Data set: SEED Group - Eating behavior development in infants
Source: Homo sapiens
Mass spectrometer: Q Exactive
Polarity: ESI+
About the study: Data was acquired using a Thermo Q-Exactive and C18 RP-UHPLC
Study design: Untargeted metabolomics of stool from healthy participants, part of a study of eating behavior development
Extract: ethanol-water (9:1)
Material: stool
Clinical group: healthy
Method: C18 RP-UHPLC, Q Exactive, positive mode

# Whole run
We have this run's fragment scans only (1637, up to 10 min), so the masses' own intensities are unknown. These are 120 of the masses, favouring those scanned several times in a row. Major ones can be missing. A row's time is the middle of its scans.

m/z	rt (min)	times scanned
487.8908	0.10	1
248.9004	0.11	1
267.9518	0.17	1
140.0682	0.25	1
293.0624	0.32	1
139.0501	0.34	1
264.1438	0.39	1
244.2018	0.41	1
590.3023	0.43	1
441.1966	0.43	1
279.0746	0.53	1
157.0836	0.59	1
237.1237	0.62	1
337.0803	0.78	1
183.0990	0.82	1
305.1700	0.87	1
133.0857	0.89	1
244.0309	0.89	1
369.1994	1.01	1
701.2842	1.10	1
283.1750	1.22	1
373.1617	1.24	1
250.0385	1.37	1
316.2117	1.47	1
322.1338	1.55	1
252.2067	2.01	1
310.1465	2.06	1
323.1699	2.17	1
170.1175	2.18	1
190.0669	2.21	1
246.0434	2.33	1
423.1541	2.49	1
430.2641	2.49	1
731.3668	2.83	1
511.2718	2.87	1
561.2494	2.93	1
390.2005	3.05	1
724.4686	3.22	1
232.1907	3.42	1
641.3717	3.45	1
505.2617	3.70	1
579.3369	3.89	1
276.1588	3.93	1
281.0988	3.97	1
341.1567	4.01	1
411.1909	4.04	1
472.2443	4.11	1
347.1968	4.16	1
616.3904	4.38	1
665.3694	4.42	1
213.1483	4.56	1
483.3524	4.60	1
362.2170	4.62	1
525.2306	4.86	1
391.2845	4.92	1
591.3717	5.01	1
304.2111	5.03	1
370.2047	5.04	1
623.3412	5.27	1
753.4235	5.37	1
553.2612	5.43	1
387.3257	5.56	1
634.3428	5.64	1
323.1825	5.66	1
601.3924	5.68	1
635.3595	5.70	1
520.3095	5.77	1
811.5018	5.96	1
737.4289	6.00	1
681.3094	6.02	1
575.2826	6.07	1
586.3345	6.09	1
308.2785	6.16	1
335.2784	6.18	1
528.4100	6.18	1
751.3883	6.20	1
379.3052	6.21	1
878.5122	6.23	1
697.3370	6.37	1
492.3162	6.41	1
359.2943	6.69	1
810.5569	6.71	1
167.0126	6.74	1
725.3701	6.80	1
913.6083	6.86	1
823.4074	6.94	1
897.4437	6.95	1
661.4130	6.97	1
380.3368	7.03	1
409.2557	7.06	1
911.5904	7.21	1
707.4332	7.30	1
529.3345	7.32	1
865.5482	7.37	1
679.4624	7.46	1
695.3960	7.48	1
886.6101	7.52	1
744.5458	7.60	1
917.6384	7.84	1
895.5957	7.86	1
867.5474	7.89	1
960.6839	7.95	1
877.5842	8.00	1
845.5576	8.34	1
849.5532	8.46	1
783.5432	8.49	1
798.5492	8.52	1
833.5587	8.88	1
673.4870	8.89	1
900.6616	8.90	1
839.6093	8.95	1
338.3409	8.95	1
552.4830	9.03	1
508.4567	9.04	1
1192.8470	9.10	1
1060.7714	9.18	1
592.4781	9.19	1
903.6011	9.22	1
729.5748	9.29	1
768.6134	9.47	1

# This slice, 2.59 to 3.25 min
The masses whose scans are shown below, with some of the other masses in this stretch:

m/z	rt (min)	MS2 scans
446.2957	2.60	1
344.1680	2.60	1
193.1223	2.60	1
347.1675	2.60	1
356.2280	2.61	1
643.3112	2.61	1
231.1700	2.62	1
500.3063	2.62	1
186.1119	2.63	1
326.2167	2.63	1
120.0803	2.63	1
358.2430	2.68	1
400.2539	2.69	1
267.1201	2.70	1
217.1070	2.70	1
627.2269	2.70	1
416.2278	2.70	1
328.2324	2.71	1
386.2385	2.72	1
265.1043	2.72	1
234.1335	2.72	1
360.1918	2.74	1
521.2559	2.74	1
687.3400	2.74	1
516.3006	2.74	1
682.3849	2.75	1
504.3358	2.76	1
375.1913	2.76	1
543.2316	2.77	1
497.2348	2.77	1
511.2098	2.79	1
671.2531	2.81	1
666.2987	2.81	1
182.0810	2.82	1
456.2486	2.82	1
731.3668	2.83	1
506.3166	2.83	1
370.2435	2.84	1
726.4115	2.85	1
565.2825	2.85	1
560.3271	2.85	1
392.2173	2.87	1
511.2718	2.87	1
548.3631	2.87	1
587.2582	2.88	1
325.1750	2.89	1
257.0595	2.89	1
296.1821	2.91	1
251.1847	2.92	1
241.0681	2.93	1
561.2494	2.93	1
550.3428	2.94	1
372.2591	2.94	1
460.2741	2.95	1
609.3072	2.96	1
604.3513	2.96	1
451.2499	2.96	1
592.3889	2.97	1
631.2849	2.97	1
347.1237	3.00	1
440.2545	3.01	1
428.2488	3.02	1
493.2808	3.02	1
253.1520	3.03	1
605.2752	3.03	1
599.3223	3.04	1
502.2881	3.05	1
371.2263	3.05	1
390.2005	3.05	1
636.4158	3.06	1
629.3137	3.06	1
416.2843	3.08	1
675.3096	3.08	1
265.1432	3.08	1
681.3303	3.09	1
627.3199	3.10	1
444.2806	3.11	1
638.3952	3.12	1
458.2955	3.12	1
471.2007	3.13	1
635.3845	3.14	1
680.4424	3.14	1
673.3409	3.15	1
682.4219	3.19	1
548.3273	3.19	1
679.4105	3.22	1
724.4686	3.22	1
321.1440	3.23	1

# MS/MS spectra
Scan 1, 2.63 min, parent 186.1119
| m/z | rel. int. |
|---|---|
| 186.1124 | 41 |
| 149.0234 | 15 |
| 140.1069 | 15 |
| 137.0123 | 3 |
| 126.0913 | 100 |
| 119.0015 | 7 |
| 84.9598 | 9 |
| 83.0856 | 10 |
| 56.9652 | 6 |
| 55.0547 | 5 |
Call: Ion C9H16NO3+, likely [M+H]+ of C9H15NO3; structure open. (p = 0.89).
Annotated peaks: 55.0547 = C4H7+; 83.0856 = C6H11+; 126.0913 = C7H12NO+ (C2H4O2 lost); 140.1069 = C8H14NO+ (CH2O2 lost); 186.1124 = C9H16NO3+ (precursor)

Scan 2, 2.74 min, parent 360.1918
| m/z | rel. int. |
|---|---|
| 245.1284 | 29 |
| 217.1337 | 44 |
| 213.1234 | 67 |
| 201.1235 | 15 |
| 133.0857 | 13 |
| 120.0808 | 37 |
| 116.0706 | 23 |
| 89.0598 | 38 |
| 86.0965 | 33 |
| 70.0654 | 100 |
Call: [M+H]+ of C19H25N3O4; probably Phe-Pro-Pro, NC(Cc1ccccc1)C(=O)N1CCCC1C(=O)N1CCCC1C(=O)O or a near isomer. (p = 0.74).
Annotated peaks: 70.0654 = C4H8N+; 86.0965 = C5H12N+; 116.0706 = C5H10NO2+; 120.0808 = C8H10N+; 201.1235 = C9H17N2O3+; 213.1234 = C10H17N2O3+; 217.1337 = C13H17N2O+; 245.1284 = C14H17N2O2+

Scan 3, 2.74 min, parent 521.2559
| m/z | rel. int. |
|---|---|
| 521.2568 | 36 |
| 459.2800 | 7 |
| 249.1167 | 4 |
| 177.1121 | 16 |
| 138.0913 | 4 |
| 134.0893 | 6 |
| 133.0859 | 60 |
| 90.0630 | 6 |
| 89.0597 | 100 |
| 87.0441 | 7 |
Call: Ion C22H42NaO12+, likely [M+Na]+ of C22H42O12; structure open. This ion alone may not settle the call. (p = 0.88).
Annotated peaks: 87.0441 = C4H7O2+; 89.0597 = C4H9O2+; 177.1121 = C8H17O4+; 521.2568 = C22H42NaO12+ (precursor)

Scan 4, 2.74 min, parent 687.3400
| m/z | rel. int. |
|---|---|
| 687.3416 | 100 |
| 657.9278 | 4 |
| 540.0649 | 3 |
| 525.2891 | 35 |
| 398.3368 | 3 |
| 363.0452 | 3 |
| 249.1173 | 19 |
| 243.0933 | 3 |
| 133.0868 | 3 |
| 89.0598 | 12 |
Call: Ion C28H56NaO17+, likely [M+Na]+ of C28H56O17; structure open. A better scan would help confirm this. (p = 0.73).
Ranked candidates for C28H56O17 [M+Na]+: OCCOCCOCCOCCOCCOCCOCCOCCOCCOCCOCCOC1OC(CO)C(O)C(O)C1O (in silico): 13%; other: 87%
Annotated peaks: 89.0598 = C4H9O2+; 525.2891 = C22H46NaO12+; 687.3416 = C28H56NaO17+ (precursor)

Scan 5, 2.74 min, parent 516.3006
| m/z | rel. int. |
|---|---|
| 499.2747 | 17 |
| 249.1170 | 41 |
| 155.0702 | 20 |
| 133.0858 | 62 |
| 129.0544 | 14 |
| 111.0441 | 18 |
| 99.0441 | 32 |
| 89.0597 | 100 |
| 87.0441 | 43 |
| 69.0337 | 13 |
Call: Appears at about the same time as scan 3, and the two masses fit one molecule, C22H42O12, as [M+Na]+ there and [M+NH4]+ here. The ion is then C22H46NO12+.
Ranked candidates for C22H42O12 [M+NH4]+: OCCOCCOCCOCCOC1COC2C(OCCOCCOCCOCCO)COC12: 28%; O=C(CCCCC(=O)OCCOCCOCCOCCO)OCCOCCOCCOCCO: 6%; OCCOCCOCCOCCOCCOC1COC2C(OCCOCCOCCO)COC12 (in silico): 3%; other: 63%
Annotated peaks: 69.0337 = C4H5O+; 87.0441 = C4H7O2+; 89.0597 = C4H9O2+; 99.0441 = C5H7O2+; 111.0441 = C6H7O2+; 129.0544 = C6H9O3+; 155.0702 = C8H11O3+; 499.2747 = C22H43O12+ (NH3 lost)

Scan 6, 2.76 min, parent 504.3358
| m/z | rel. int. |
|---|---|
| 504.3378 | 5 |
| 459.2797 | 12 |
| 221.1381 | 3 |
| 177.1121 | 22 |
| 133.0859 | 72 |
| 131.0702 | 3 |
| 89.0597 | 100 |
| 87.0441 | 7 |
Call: [M+NH4]+ of C22H46O11; best candidate, uncertain: CCOCCOCCOCCOCCOCCOCCOCCOCCOCCOCCO. (p = 0.64).
Ranked candidates for C22H46O11 [M+NH4]+: CCOCCOCCOCCOCCOCCOCCOCCOCCOCCOCCO: 64%; OCCOCCOCCOCCOCCCCOCCOCCOCCOCCOCCO: 3%; other: 33%
Annotated peaks: 87.0441 = C4H7O2+; 89.0597 = C4H9O2+; 177.1121 = C8H17O4+; 459.2797 = C20H43O11+ (C2H7N lost); 504.3378 = C22H50NO11+ (precursor)

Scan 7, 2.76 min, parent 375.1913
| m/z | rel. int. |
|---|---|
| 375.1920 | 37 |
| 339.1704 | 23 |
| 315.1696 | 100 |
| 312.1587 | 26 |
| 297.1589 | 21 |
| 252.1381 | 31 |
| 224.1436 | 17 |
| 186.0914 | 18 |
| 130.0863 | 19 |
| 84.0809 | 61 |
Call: Ion C20H27N2O5+, likely [M+H]+ of C20H26N2O5; structure open. (p = 0.89).
Annotated peaks: 84.0809 = C5H10N+; 130.0863 = C6H12NO2+; 186.0914 = C12H12NO+; 224.1436 = C16H18N+; 252.1381 = C17H18NO+; 297.1589 = C18H21N2O2+ (C2H6O3 lost); 312.1587 = C19H22NO3+ (CH5NO2 lost); 315.1696 = C18H23N2O3+ (C2H4O2 lost); 339.1704 = C20H23N2O3+ (2 H2O lost); 375.1920 = C20H27N2O5+ (precursor)

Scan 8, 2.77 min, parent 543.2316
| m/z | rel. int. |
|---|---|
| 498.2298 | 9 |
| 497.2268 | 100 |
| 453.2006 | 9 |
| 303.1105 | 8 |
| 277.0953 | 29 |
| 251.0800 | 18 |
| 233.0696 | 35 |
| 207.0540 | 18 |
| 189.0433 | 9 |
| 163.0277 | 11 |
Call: Ion formula probably C26H36N2NaO9+. This ion alone may not settle the call. (p = 0.63).
Annotated peaks: 189.0433 = C11H6N2Na+; 233.0696 = C13H10N2NaO+; 251.0800 = C13H12N2NaO2+; 277.0953 = C15H14N2NaO2+; 303.1105 = C17H16N2NaO2+; 497.2268 = C25H34N2NaO7+ (CH2O2 lost)

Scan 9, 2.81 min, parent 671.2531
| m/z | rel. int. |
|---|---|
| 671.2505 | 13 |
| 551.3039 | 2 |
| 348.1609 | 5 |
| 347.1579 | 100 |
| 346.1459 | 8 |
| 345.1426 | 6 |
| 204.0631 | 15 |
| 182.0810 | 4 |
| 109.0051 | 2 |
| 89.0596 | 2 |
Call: Ion formula probably C27H44KN4O13+. This ion alone may not settle the call. (p = 0.60).
Annotated peaks: 204.0631 = C6H15KNO4+; 345.1426 = C13H26KN2O6+; 346.1459 = C10H24N3O10+; 347.1579 = C13H28KN2O6+; 671.2505 = C27H44KN4O13+ (precursor)

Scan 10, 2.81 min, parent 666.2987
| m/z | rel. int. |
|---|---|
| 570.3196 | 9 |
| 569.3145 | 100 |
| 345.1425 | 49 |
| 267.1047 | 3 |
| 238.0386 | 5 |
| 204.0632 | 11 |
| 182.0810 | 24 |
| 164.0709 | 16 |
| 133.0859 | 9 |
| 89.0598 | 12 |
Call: Ion formula probably C24H53NNaO16S+. This ion alone may not settle the call. (p = 0.74).
Annotated peaks: 89.0598 = C4H9O2+; 164.0709 = C9H10NO2+; 182.0810 = C9H12NO3+; 238.0386 = C7H12NO6S+; 345.1425 = C15H23NO8+•; 569.3145 = C24H50NaO13+ (H3NO3S lost)

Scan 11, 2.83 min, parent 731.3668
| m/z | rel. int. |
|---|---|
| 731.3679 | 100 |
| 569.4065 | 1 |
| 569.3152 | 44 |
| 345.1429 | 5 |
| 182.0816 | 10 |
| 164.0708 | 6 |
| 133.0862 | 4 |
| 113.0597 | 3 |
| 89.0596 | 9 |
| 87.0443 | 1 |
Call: Ion C30H60NaO18+, likely [M+Na]+ of C30H60O18; structure open. (p = 0.72).
Ranked candidates for C30H60O18 [M+Na]+: OCCOCCOCCOCCOCCOCCOCCOCCOCCOCCOCCOCCOC1OC(CO)C(O)C(O)C1O (in silico): 16%; other: 84%
Annotated peaks: 89.0596 = C4H9O2+; 113.0597 = C6H9O2+; 569.3152 = C24H50NaO13+; 731.3679 = C30H60NaO18+ (precursor)

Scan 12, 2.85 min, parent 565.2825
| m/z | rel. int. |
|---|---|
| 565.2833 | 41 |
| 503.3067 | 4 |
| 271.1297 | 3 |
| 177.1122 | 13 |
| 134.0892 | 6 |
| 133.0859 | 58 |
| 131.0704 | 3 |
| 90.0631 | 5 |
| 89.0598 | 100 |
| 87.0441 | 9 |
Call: Ion C24H46NaO13+, likely [M+Na]+ of C24H46O13; structure open. This ion alone may not settle the call. (p = 0.80).
Annotated peaks: 87.0441 = C4H7O2+; 89.0598 = C4H9O2+; 177.1122 = C8H17O4+; 565.2833 = C24H46NaO13+ (precursor)

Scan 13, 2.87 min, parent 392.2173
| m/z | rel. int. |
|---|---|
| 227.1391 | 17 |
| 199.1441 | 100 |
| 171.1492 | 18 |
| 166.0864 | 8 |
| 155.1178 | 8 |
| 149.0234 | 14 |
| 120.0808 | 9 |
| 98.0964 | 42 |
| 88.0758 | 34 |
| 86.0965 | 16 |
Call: Ion formula probably C20H30N3O5+. (p = 0.62).
Annotated peaks: 86.0965 = C5H12N+; 88.0758 = C4H10NO+; 98.0964 = C6H12N+; 120.0808 = C8H10N+; 149.0234 = C8H5O3+; 155.1178 = C8H15N2O+; 166.0864 = C9H12NO2+; 171.1492 = C9H19N2O+; 199.1441 = C10H19N2O2+; 227.1391 = C11H19N2O3+

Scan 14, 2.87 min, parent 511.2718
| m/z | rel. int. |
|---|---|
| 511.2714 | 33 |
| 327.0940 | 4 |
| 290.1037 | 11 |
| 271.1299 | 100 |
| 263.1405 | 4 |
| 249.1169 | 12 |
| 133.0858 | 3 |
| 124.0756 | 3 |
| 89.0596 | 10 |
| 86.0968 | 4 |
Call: Ion C21H44NaO12+, likely [M+Na]+ of C21H44O12; structure open. This ion alone may not settle the call. (p = 0.88).
Annotated peaks: 89.0596 = C4H9O2+; 511.2714 = C21H44NaO12+ (precursor)

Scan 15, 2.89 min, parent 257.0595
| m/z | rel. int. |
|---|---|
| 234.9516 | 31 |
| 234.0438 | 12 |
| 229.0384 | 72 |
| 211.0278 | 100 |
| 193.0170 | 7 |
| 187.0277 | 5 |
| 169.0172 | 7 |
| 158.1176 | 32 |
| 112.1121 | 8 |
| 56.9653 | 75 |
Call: Formula: undetermined. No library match.

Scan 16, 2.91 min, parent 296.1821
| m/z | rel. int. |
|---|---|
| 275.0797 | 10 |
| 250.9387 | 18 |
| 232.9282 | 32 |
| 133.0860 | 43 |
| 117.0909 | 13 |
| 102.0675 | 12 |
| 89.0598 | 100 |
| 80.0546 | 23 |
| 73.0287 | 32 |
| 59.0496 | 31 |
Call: By mass alone: 117.0909 C6H13O2+, 89.0598 C4H9O2+, 73.0287 C3H5O2+, 59.0496 C3H7O+. Formula: undetermined. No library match.

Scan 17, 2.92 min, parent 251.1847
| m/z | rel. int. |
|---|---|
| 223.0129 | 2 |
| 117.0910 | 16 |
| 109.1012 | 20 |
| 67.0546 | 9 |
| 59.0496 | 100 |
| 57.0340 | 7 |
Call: [M+H]+ of C12H26O5; best candidate, uncertain: Tetrapropylene glycol, CC(O)COC(C)COC(C)COC(C)CO. (p = 0.51).
Ranked candidates for C12H26O5 [M+H]+: Tetrapropylene glycol, CC(O)COC(C)COC(C)COC(C)CO: 51%; CC(O)COCC(C)OC(C)COCC(C)O: 7%; 1-[2-[2-(2-hydroxypropoxy)propoxy]propoxy]propan-2-ol, CC(O)COCC(C)OCC(C)OCC(C)O: 6%; 3-[3-[3-(3-hydroxypropoxy)propoxy]propoxy]propan-1-ol, OCCCOCCCOCCCOCCCO: 4%; other: 32%
Annotated peaks: 57.0340 = C3H5O+; 59.0496 = C3H7O+; 67.0546 = C5H7+; 109.1012 = C8H13+; 117.0910 = C6H13O2+

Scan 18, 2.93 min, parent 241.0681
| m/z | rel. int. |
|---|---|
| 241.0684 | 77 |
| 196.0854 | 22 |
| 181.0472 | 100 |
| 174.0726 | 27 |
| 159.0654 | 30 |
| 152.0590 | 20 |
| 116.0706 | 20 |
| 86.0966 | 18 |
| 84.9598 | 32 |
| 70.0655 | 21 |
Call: Losses from the precursor: C2H4O2 to 181.0472. By mass alone: 159.0654 C7H11O4+, 70.0655 C4H8N+. Formula: undetermined. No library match.

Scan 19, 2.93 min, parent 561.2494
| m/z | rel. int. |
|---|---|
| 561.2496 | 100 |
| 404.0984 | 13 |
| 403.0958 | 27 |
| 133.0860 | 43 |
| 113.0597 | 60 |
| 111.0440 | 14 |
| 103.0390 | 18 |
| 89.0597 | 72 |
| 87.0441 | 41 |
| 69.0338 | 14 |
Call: Ranked ion formulas (unconfirmed): C21H41N2O15+ 0.66. Assuming C21H41N2O15+: fragment formulas: 113.0597 C6H9O2+, 111.0440 C6H7O2+, 103.0390 C4H7O3+, 89.0597 C4H9O2+, 87.0441 C4H7O2+, 69.0338 C4H5O+. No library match.

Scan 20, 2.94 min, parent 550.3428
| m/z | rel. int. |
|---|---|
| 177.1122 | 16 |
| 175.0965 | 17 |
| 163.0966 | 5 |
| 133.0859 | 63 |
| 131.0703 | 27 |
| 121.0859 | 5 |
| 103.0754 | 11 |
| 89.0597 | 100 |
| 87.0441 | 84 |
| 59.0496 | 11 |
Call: Ion C23H52NO13+, likely [M+NH4]+ of C23H48O13; structure open. (p = 0.88).
Annotated peaks: 59.0496 = C3H7O+; 87.0441 = C4H7O2+; 89.0597 = C4H9O2+; 103.0754 = C5H11O2+; 121.0859 = C5H13O3+; 131.0703 = C6H11O3+; 163.0966 = C7H15O4+; 175.0965 = C8H15O4+; 177.1122 = C8H17O4+

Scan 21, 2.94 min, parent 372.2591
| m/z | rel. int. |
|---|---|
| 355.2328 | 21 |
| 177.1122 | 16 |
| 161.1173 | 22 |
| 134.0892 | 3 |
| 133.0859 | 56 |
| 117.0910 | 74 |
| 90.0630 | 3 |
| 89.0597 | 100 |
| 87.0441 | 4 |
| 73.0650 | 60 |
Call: [M+NH4]+ of C16H34O8, probably CCOCCOCCOCCOCCOCCOCCOCCO. (p = 0.73).
Ranked candidates for C16H34O8 [M+NH4]+: CCOCCOCCOCCOCCOCCOCCOCCO: 73%; other: 27%
Annotated peaks: 73.0650 = C4H9O+ (*CCOCC); 89.0597 = C4H9O2+; 117.0910 = C6H13O2+ (*CCOCCOCC); 161.1173 = C8H17O3+ (*CCOCCOCCOCC); 177.1122 = C8H17O4+; 355.2328 = C16H35O8+ (NH3 lost)

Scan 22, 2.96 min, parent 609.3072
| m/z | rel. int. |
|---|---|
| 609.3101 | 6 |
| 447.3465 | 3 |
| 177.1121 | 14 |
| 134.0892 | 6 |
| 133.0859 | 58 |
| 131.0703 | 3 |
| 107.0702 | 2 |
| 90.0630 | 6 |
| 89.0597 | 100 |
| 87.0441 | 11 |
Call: Ion formula probably C26H50NaO14+. This ion alone may not settle the call. (p = 0.70).
Annotated peaks: 87.0441 = C4H7O2+; 89.0597 = C4H9O2+; 177.1121 = C8H17O4+; 609.3101 = C26H50NaO14+ (precursor)

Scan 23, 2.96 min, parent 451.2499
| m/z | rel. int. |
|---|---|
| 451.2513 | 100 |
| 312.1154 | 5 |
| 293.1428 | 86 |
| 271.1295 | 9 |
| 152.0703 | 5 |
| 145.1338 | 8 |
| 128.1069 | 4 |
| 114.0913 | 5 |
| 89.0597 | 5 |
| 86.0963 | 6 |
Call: Ion formula probably C19H40NaO10+. This ion alone may not settle the call.

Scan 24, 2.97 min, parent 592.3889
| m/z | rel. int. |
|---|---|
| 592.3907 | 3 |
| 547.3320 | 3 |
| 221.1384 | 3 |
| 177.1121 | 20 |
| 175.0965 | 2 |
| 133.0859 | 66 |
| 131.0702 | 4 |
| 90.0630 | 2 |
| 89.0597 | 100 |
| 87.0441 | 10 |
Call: Ion C26H58NO13+, likely [M+NH4]+ of C26H54O13; structure open. (p = 0.77).
Ranked candidates for C26H54O13 [M+NH4]+: CCOCCOCCOCCOCCOCCOCCOCCOCCOCCOCCOCCOCCO: 43%; OCCOCCOCCOCCOCCOCCCCOCCOCCOCCOCCOCCOCCO: 5%; other: 52%
Annotated peaks: 87.0441 = C4H7O2+; 89.0597 = C4H9O2+; 177.1121 = C8H17O4+; 592.3907 = C26H58NO13+ (precursor)

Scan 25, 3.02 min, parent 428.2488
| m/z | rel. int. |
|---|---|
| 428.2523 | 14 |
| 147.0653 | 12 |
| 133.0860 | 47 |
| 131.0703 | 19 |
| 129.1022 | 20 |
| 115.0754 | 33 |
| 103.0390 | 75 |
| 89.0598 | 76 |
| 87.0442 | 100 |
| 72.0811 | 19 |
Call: Ion C18H38NO10+, likely [M+NH4]+ of C18H34O10; structure open. (p = 0.85).
Ranked candidates for C18H34O10 [M+NH4]+: O=C1COCCOCCOCCOCCOCCOCCOCCOCCO1 (in silico): 19%; other: 81%
Annotated peaks: 87.0442 = C4H7O2+; 89.0598 = C4H9O2+; 103.0390 = C4H7O3+; 115.0754 = C6H11O2+; 131.0703 = C6H11O3+; 147.0653 = C6H11O4+; 428.2523 = C18H38NO10+ (precursor)

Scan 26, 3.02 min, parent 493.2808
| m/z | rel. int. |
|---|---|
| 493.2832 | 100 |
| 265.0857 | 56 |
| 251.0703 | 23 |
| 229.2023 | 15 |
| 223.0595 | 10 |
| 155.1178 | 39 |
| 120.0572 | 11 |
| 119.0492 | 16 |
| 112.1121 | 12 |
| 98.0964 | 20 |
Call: [M+H]+ of C28H36N4O4; a weak lead is O=C1C2c3cc(ccc3OC2c2ccc(O)cc2)C2CC(O)=NCCCN1CCCCNCCCN2 or something close to it. (p = 0.51).
Ranked candidates for C28H36N4O4 [M+H]+: O=C1C2c3cc(ccc3OC2c2ccc(O)cc2)C2CC(O)=NCCCN1CCCCNCCCN2: 35%; O=C1CC2NCCCNCCCCN(CCCN1)C(=O)C=Cc1ccc(O)c(c1)Oc1ccc2cc1: 12%; O=C1CC2NCCCNCCCCN(CCCN1)C(=O)C1c3c(cccc32)OC1c1ccc(O)cc1: 11%; O=C1CC2NCCCCNCCCN(CCCN1)C(=O)C1c3cc2ccc3OC1c1ccc(O)cc1: 6%; other: 36%
Annotated peaks: 98.0964 = C6H12N+; 112.1121 = C7H14N+; 119.0492 = C8H7O+; 120.0572 = C8H8O+•; 155.1178 = C8H15N2O+; 223.0595 = C9H9N3O4+•; 229.2023 = C11H25N4O+; 251.0703 = C16H11O3+; 265.0857 = C17H13O3+; 493.2832 = C28H37N4O4+ (precursor)

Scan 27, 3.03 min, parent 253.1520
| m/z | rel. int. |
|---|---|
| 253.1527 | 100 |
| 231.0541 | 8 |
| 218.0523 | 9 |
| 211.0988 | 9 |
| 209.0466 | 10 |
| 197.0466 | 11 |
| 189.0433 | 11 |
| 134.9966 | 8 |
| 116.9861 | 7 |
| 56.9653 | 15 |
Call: Composition C11H22N2NaO3+; not identified further. This ion alone may not settle the call.

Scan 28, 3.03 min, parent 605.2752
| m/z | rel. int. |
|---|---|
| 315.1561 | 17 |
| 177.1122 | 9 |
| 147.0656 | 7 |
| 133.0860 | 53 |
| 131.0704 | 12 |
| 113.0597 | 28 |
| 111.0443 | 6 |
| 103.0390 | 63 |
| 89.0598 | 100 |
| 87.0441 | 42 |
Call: Ranked ion formulas (unconfirmed): C23H45N2O16+ 0.65. Assuming C23H45N2O16+: fragments: 315.1561 C14H23N2O6+, 177.1122 C8H17O4+, 147.0656 C6H11O4+, 131.0704 C6H11O3+, 113.0597 C6H9O2+, 111.0443 C6H7O2+, 103.0390 C4H7O3+, 89.0598 C4H9O2+, 87.0441 C4H7O2+. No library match.

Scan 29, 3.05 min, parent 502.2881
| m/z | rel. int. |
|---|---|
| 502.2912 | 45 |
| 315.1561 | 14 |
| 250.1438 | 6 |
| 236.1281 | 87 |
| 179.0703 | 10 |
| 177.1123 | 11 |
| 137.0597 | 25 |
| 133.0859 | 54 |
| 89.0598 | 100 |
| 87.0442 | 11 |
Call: By mass alone: 89.0598 C4H9O2+, 87.0442 C4H7O2+. Formula: undetermined. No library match.

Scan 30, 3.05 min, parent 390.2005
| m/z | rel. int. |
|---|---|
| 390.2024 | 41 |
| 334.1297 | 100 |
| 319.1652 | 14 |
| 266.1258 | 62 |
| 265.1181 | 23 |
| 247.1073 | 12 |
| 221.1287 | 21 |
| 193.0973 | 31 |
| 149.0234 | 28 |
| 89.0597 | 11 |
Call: By mass alone: 89.0597 C4H9O2+. Formula: undetermined. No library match.

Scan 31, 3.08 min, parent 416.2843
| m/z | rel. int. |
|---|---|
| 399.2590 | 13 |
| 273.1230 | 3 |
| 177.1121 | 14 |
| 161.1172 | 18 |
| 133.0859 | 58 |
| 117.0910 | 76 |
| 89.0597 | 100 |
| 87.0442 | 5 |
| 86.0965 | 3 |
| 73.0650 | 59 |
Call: [M+NH4]+ of C18H38O9, probably 3,6,9,12,15,18,21,24-octaoxahexacosan-1-ol, CCOCCOCCOCCOCCOCCOCCOCCOCCO. (p = 0.74).
Ranked candidates for C18H38O9 [M+NH4]+: 3,6,9,12,15,18,21,24-octaoxahexacosan-1-ol, CCOCCOCCOCCOCCOCCOCCOCCOCCO: 74%; other: 26%
Annotated peaks: 73.0650 = C4H9O+ (*CCOCC); 87.0442 = C4H7O2+; 89.0597 = C4H9O2+; 117.0910 = C6H13O2+ (*CCOCCOCC); 161.1172 = C8H17O3+ (*CCOCCOCCOCC); 177.1121 = C8H17O4+; 399.2590 = C18H39O9+ (NH3 lost)

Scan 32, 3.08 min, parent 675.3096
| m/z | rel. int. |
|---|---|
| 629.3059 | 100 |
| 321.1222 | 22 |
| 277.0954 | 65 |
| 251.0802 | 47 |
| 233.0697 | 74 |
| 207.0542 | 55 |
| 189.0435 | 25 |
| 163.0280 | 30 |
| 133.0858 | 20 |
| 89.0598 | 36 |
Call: Losses from the precursor: CH2O2 to 629.3059. By mass alone: 89.0598 C4H9O2+. Formula: undetermined. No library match.

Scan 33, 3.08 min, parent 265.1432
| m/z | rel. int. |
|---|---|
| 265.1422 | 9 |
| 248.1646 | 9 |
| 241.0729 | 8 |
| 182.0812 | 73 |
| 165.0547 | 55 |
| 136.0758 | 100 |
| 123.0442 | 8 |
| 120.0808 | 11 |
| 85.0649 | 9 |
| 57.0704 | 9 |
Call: By mass alone: 123.0442 C7H7O2+, 120.0808 C8H10N+, 85.0649 C5H9O+, 57.0704 C4H9+. Formula: undetermined. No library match.

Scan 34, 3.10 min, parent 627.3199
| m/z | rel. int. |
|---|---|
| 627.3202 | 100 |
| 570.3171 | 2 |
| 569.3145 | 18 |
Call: Ion formula probably C26H52NaO15+. A better scan would help confirm this. (p = 0.70)

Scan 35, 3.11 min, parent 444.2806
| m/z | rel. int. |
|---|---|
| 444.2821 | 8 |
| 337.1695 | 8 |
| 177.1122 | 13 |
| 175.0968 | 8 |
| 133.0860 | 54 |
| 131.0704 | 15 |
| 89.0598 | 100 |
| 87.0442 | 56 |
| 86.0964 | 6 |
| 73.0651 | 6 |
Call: Ion C19H42NO10+, likely [M+NH4]+ of C19H38O10; structure open. (p = 0.90).
Ranked candidates for C19H38O10 [M+NH4]+: COCCOCCOCCOCCOCCOCCOCCOCCC(=O)OC: 14%; OCCOCCOCCOCCOCCOCCOCCOCCOCC1CO1: 5%; other: 81%
Annotated peaks: 73.0651 = C4H9O+; 87.0442 = C4H7O2+; 89.0598 = C4H9O2+; 131.0704 = C6H11O3+; 175.0968 = C8H15O4+; 177.1122 = C8H17O4+; 444.2821 = C19H42NO10+ (precursor)

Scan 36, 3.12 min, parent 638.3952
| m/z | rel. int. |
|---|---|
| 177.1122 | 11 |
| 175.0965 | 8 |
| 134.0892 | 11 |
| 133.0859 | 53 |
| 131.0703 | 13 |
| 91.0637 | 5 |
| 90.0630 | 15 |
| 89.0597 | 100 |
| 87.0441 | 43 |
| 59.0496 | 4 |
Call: Ion C27H60NO15+, likely [M+NH4]+ of C27H56O15; structure open. (p = 0.72).
Annotated peaks: 59.0496 = C3H7O+; 87.0441 = C4H7O2+; 89.0597 = C4H9O2+; 131.0703 = C6H11O3+; 175.0965 = C8H15O4+; 177.1122 = C8H17O4+

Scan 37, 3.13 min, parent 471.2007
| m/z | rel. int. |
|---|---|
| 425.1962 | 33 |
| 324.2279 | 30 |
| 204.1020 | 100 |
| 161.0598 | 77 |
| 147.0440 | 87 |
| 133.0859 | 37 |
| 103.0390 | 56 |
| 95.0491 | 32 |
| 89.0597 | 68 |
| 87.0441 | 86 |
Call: Ion formula probably C26H31O8+. (p = 0.89).
Annotated peaks: 87.0441 = C4H7O2+; 89.0597 = C4H9O2+; 95.0491 = C6H7O+; 103.0390 = C4H7O3+; 147.0440 = C9H7O2+; 161.0598 = C10H9O2+; 425.1962 = C25H29O6+ (CH2O2 lost)

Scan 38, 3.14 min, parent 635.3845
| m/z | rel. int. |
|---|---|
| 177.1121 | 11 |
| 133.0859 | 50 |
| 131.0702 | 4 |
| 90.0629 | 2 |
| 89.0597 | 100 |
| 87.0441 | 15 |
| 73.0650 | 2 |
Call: [M+H]+ of C28H58O15, probably HO-PEG14-OH, OCCOCCOCCOCCOCCOCCOCCOCCOCCOCCOCCOCCOCCOCCO. (p = 0.83).
Ranked candidates for C28H58O15 [M+H]+: HO-PEG14-OH, OCCOCCOCCOCCOCCOCCOCCOCCOCCOCCOCCOCCOCCOCCO: 83%; other: 17%
Annotated peaks: 87.0441 = C4H7O2+; 89.0597 = C4H9O2+ (*CCOCCO); 177.1121 = C8H17O4+ (*CCOCCOCCOCCO)

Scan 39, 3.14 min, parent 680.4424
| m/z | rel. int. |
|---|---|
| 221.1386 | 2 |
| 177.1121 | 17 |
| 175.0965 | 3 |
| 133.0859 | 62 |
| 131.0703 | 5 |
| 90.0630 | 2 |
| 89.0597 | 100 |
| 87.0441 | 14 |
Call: Ion C30H66NO15+, likely [M+NH4]+ of C30H62O15; structure open. (p = 0.87).
Ranked candidates for C30H62O15 [M+NH4]+: CCOCCOCCOCCOCCOCCOCCOCCOCCOCCOCCOCCOCCOCCOCCO: 43%; OCCOCCOCCOCCOCCOCCOCCCCOCCOCCOCCOCCOCCOCCOCCO: 17%; other: 40%
Annotated peaks: 87.0441 = C4H7O2+; 89.0597 = C4H9O2+; 131.0703 = C6H11O3+; 177.1121 = C8H17O4+

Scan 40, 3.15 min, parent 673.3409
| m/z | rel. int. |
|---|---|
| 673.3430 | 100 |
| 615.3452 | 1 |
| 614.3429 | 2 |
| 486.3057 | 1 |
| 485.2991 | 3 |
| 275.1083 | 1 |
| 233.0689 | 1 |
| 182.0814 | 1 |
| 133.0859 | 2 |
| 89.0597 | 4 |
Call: Comes out with scan 38, and together they fit one molecule, C28H58O15, as [M+H]+ there and [M+K]+ here. That would make the ion C28H58KO15+.

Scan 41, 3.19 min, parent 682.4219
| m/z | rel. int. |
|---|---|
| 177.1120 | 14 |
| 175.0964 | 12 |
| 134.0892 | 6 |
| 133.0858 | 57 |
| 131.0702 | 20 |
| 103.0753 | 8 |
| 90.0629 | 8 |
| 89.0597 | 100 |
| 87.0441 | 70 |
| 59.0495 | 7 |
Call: Ion C29H64NO16+, likely [M+NH4]+ of C29H60O16; structure open. (p = 0.76).
Annotated peaks: 59.0495 = C3H7O+; 87.0441 = C4H7O2+; 89.0597 = C4H9O2+; 103.0753 = C5H11O2+; 131.0702 = C6H11O3+; 175.0964 = C8H15O4+; 177.1120 = C8H17O4+

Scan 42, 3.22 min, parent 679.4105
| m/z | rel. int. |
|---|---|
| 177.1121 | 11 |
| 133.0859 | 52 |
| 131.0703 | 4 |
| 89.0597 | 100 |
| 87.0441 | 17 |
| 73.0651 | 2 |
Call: [M+H]+ of C30H62O16, probably HO-PEG15-OH, OCCOCCOCCOCCOCCOCCOCCOCCOCCOCCOCCOCCOCCOCCOCCO. (p = 0.86).
Ranked candidates for C30H62O16 [M+H]+: HO-PEG15-OH, OCCOCCOCCOCCOCCOCCOCCOCCOCCOCCOCCOCCOCCOCCOCCO: 86%; other: 14%
Annotated peaks: 87.0441 = C4H7O2+; 89.0597 = C4H9O2+ (*CCOCCO); 131.0703 = C6H11O3+; 177.1121 = C8H17O4+ (*CCOCCOCCOCCO)

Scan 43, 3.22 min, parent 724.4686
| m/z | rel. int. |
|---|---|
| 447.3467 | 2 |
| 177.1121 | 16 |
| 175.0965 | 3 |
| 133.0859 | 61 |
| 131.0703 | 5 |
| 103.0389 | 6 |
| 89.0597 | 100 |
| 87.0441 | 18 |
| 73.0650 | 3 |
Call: Ion formula probably C32H70NO16+. (p = 0.59).
Ranked candidates for C32H66O16 [M+NH4]+: OCCOCCOCCOCCOCCOCCOCCOCCCCOCCOCCOCCOCCOCCOCCOCCO (in silico): 11%; CCOCCOCCOCCOCCOCCOCCOCCOCCOCCOCCOCCOCCOCCOCCOCCO: 4%; other: 85%
Annotated peaks: 87.0441 = C4H7O2+; 89.0597 = C4H9O2+; 103.0389 = C4H7O3+; 131.0703 = C6H11O3+; 177.1121 = C8H17O4+

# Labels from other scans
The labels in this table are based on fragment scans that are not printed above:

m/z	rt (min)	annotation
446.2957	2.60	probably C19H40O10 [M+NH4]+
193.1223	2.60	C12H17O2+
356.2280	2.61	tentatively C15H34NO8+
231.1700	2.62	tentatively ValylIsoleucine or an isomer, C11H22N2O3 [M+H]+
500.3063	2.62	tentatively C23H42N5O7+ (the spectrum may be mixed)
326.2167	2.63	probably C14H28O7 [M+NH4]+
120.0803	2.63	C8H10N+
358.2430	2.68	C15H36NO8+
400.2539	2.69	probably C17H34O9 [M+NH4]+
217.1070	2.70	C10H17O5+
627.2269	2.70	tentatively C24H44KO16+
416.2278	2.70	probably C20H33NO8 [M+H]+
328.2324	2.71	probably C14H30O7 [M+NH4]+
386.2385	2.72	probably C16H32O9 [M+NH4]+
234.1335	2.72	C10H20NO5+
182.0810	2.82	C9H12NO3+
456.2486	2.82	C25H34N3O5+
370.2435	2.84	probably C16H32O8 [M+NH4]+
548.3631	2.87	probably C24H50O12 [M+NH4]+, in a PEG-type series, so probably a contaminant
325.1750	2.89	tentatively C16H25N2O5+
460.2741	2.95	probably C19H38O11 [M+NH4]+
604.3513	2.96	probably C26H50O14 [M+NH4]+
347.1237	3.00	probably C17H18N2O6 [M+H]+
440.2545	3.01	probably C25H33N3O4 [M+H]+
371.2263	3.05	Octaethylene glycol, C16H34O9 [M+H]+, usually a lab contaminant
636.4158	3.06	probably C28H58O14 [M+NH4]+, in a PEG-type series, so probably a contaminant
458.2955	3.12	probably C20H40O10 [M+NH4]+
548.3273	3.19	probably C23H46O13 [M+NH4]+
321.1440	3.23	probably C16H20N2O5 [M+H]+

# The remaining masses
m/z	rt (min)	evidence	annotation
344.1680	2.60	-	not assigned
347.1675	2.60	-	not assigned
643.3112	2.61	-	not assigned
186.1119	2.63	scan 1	probably C9H15NO3 [M+H]+
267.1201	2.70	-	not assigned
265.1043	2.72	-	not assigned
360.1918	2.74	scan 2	likely Phe-Pro-Pro or an isomer, C19H25N3O4 [M+H]+
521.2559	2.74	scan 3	probably C22H42O12 [M+Na]+
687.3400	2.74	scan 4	probably C28H56O17 [M+Na]+
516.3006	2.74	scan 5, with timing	probably [M+NH4]+ of the molecule that gives 521.2559 (C22H42O12)
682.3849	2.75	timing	probably [M+NH4]+ of the molecule that gives 687.3400 (C28H56O17)
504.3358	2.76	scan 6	tentatively CCOCCOCCOCCOCCOCCOCCOCCOCCOCCOCCO, C22H46O11 [M+NH4]+, usually a lab contaminant
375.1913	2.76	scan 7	probably C20H26N2O5 [M+H]+
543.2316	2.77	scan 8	tentatively C26H36N2NaO9+
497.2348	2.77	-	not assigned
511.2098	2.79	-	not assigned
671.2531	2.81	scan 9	tentatively C27H44KN4O13+
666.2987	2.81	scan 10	tentatively C24H53NNaO16S+
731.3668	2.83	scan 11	probably C30H60O18 [M+Na]+
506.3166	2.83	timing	probably [M+NH4]+ of the molecule that gives 511.2718 (C21H44O12)
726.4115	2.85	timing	probably [M+NH4]+ of the molecule that gives 731.3668 (C30H60O18)
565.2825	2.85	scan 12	probably C24H46O13 [M+Na]+
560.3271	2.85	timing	probably [M+NH4]+ of the molecule that gives 565.2825 (C24H46O13)
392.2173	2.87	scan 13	tentatively C20H30N3O5+
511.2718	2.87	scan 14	probably C21H44O12 [M+Na]+
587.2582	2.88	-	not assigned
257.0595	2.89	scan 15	not assigned
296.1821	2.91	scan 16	not assigned
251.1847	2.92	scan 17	tentatively Tetrapropylene glycol, C12H26O5 [M+H]+, usually a lab contaminant
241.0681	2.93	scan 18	not assigned
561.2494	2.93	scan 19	not assigned
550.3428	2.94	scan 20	probably C23H48O13 [M+NH4]+
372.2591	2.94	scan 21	likely CCOCCOCCOCCOCCOCCOCCOCCO, C16H34O8 [M+NH4]+, usually a lab contaminant
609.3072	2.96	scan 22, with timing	probably [M+Na]+ of the molecule that gives 604.3513 (C26H50O14)
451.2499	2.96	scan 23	tentatively C19H40NaO10+
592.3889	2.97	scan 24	probably C26H54O13 [M+NH4]+, in a PEG-type series, so probably a contaminant
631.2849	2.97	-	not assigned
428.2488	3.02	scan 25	probably C18H34O10 [M+NH4]+
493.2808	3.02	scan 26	tentatively O=C1C2c3cc(ccc3OC2c2ccc(O)cc2)C2CC(O)=NCCCN1CCCCNCCCN2 or an isomer, C28H36N4O4 [M+H]+
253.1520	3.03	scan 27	probably C11H22N2NaO3+
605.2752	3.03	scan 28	not assigned
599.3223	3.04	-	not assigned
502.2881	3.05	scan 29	not assigned
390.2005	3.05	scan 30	not assigned
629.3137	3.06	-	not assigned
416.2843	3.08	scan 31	likely 3,6,9,12,15,18,21,24-octaoxahexacosan-1-ol, C18H38O9 [M+NH4]+, usually a lab contaminant
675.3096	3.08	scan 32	not assigned
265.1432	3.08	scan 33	not assigned
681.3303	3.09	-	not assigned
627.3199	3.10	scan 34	tentatively C26H52NaO15+
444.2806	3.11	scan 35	probably C19H38O10 [M+NH4]+
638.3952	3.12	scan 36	probably C27H56O15 [M+NH4]+
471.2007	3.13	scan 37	tentatively C26H31O8+
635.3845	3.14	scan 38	likely HO-PEG14-OH, C28H58O15 [M+H]+, usually a lab contaminant
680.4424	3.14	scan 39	probably C30H62O15 [M+NH4]+, in a PEG-type series, so probably a contaminant
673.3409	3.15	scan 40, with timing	probably [M+K]+ of the molecule that gives 635.3845 (likely HO-PEG14-OH), usually a lab contaminant
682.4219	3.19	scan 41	probably C29H60O16 [M+NH4]+
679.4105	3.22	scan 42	likely HO-PEG15-OH, C30H62O16 [M+H]+, usually a lab contaminant
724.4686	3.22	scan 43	tentatively C32H70NO16+, in a PEG-type series, so probably a contaminant

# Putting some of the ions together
- At 2.74 min, 2 masses probably come from one molecule, C22H42O12: 521.2559 [M+Na]+ and 516.3006 [M+NH4]+.
- At 2.74 min, 2 masses probably come from one molecule, C28H56O17: 687.3400 [M+Na]+ and 682.3849 [M+NH4]+.
- At 2.83 min, 2 masses probably come from one molecule, C30H60O18: 731.3668 [M+Na]+ and 726.4115 [M+NH4]+.
- At 2.85 min, 2 masses probably come from one molecule, C24H46O13: 565.2825 [M+Na]+ and 560.3271 [M+NH4]+.
- At 2.87 min, 2 masses probably come from one molecule, C21H44O12: 511.2718 [M+Na]+ and 506.3166 [M+NH4]+.
- At 2.96 min, 2 masses probably come from one molecule, C26H50O14: 604.3513 [M+NH4]+ and 609.3072 [M+Na]+.
- At 3.14 min, 2 masses probably come from one molecule, likely HO-PEG14-OH (C28H58O15), usually a lab contaminant: 635.3845 [M+H]+ and 673.3409 [M+K]+.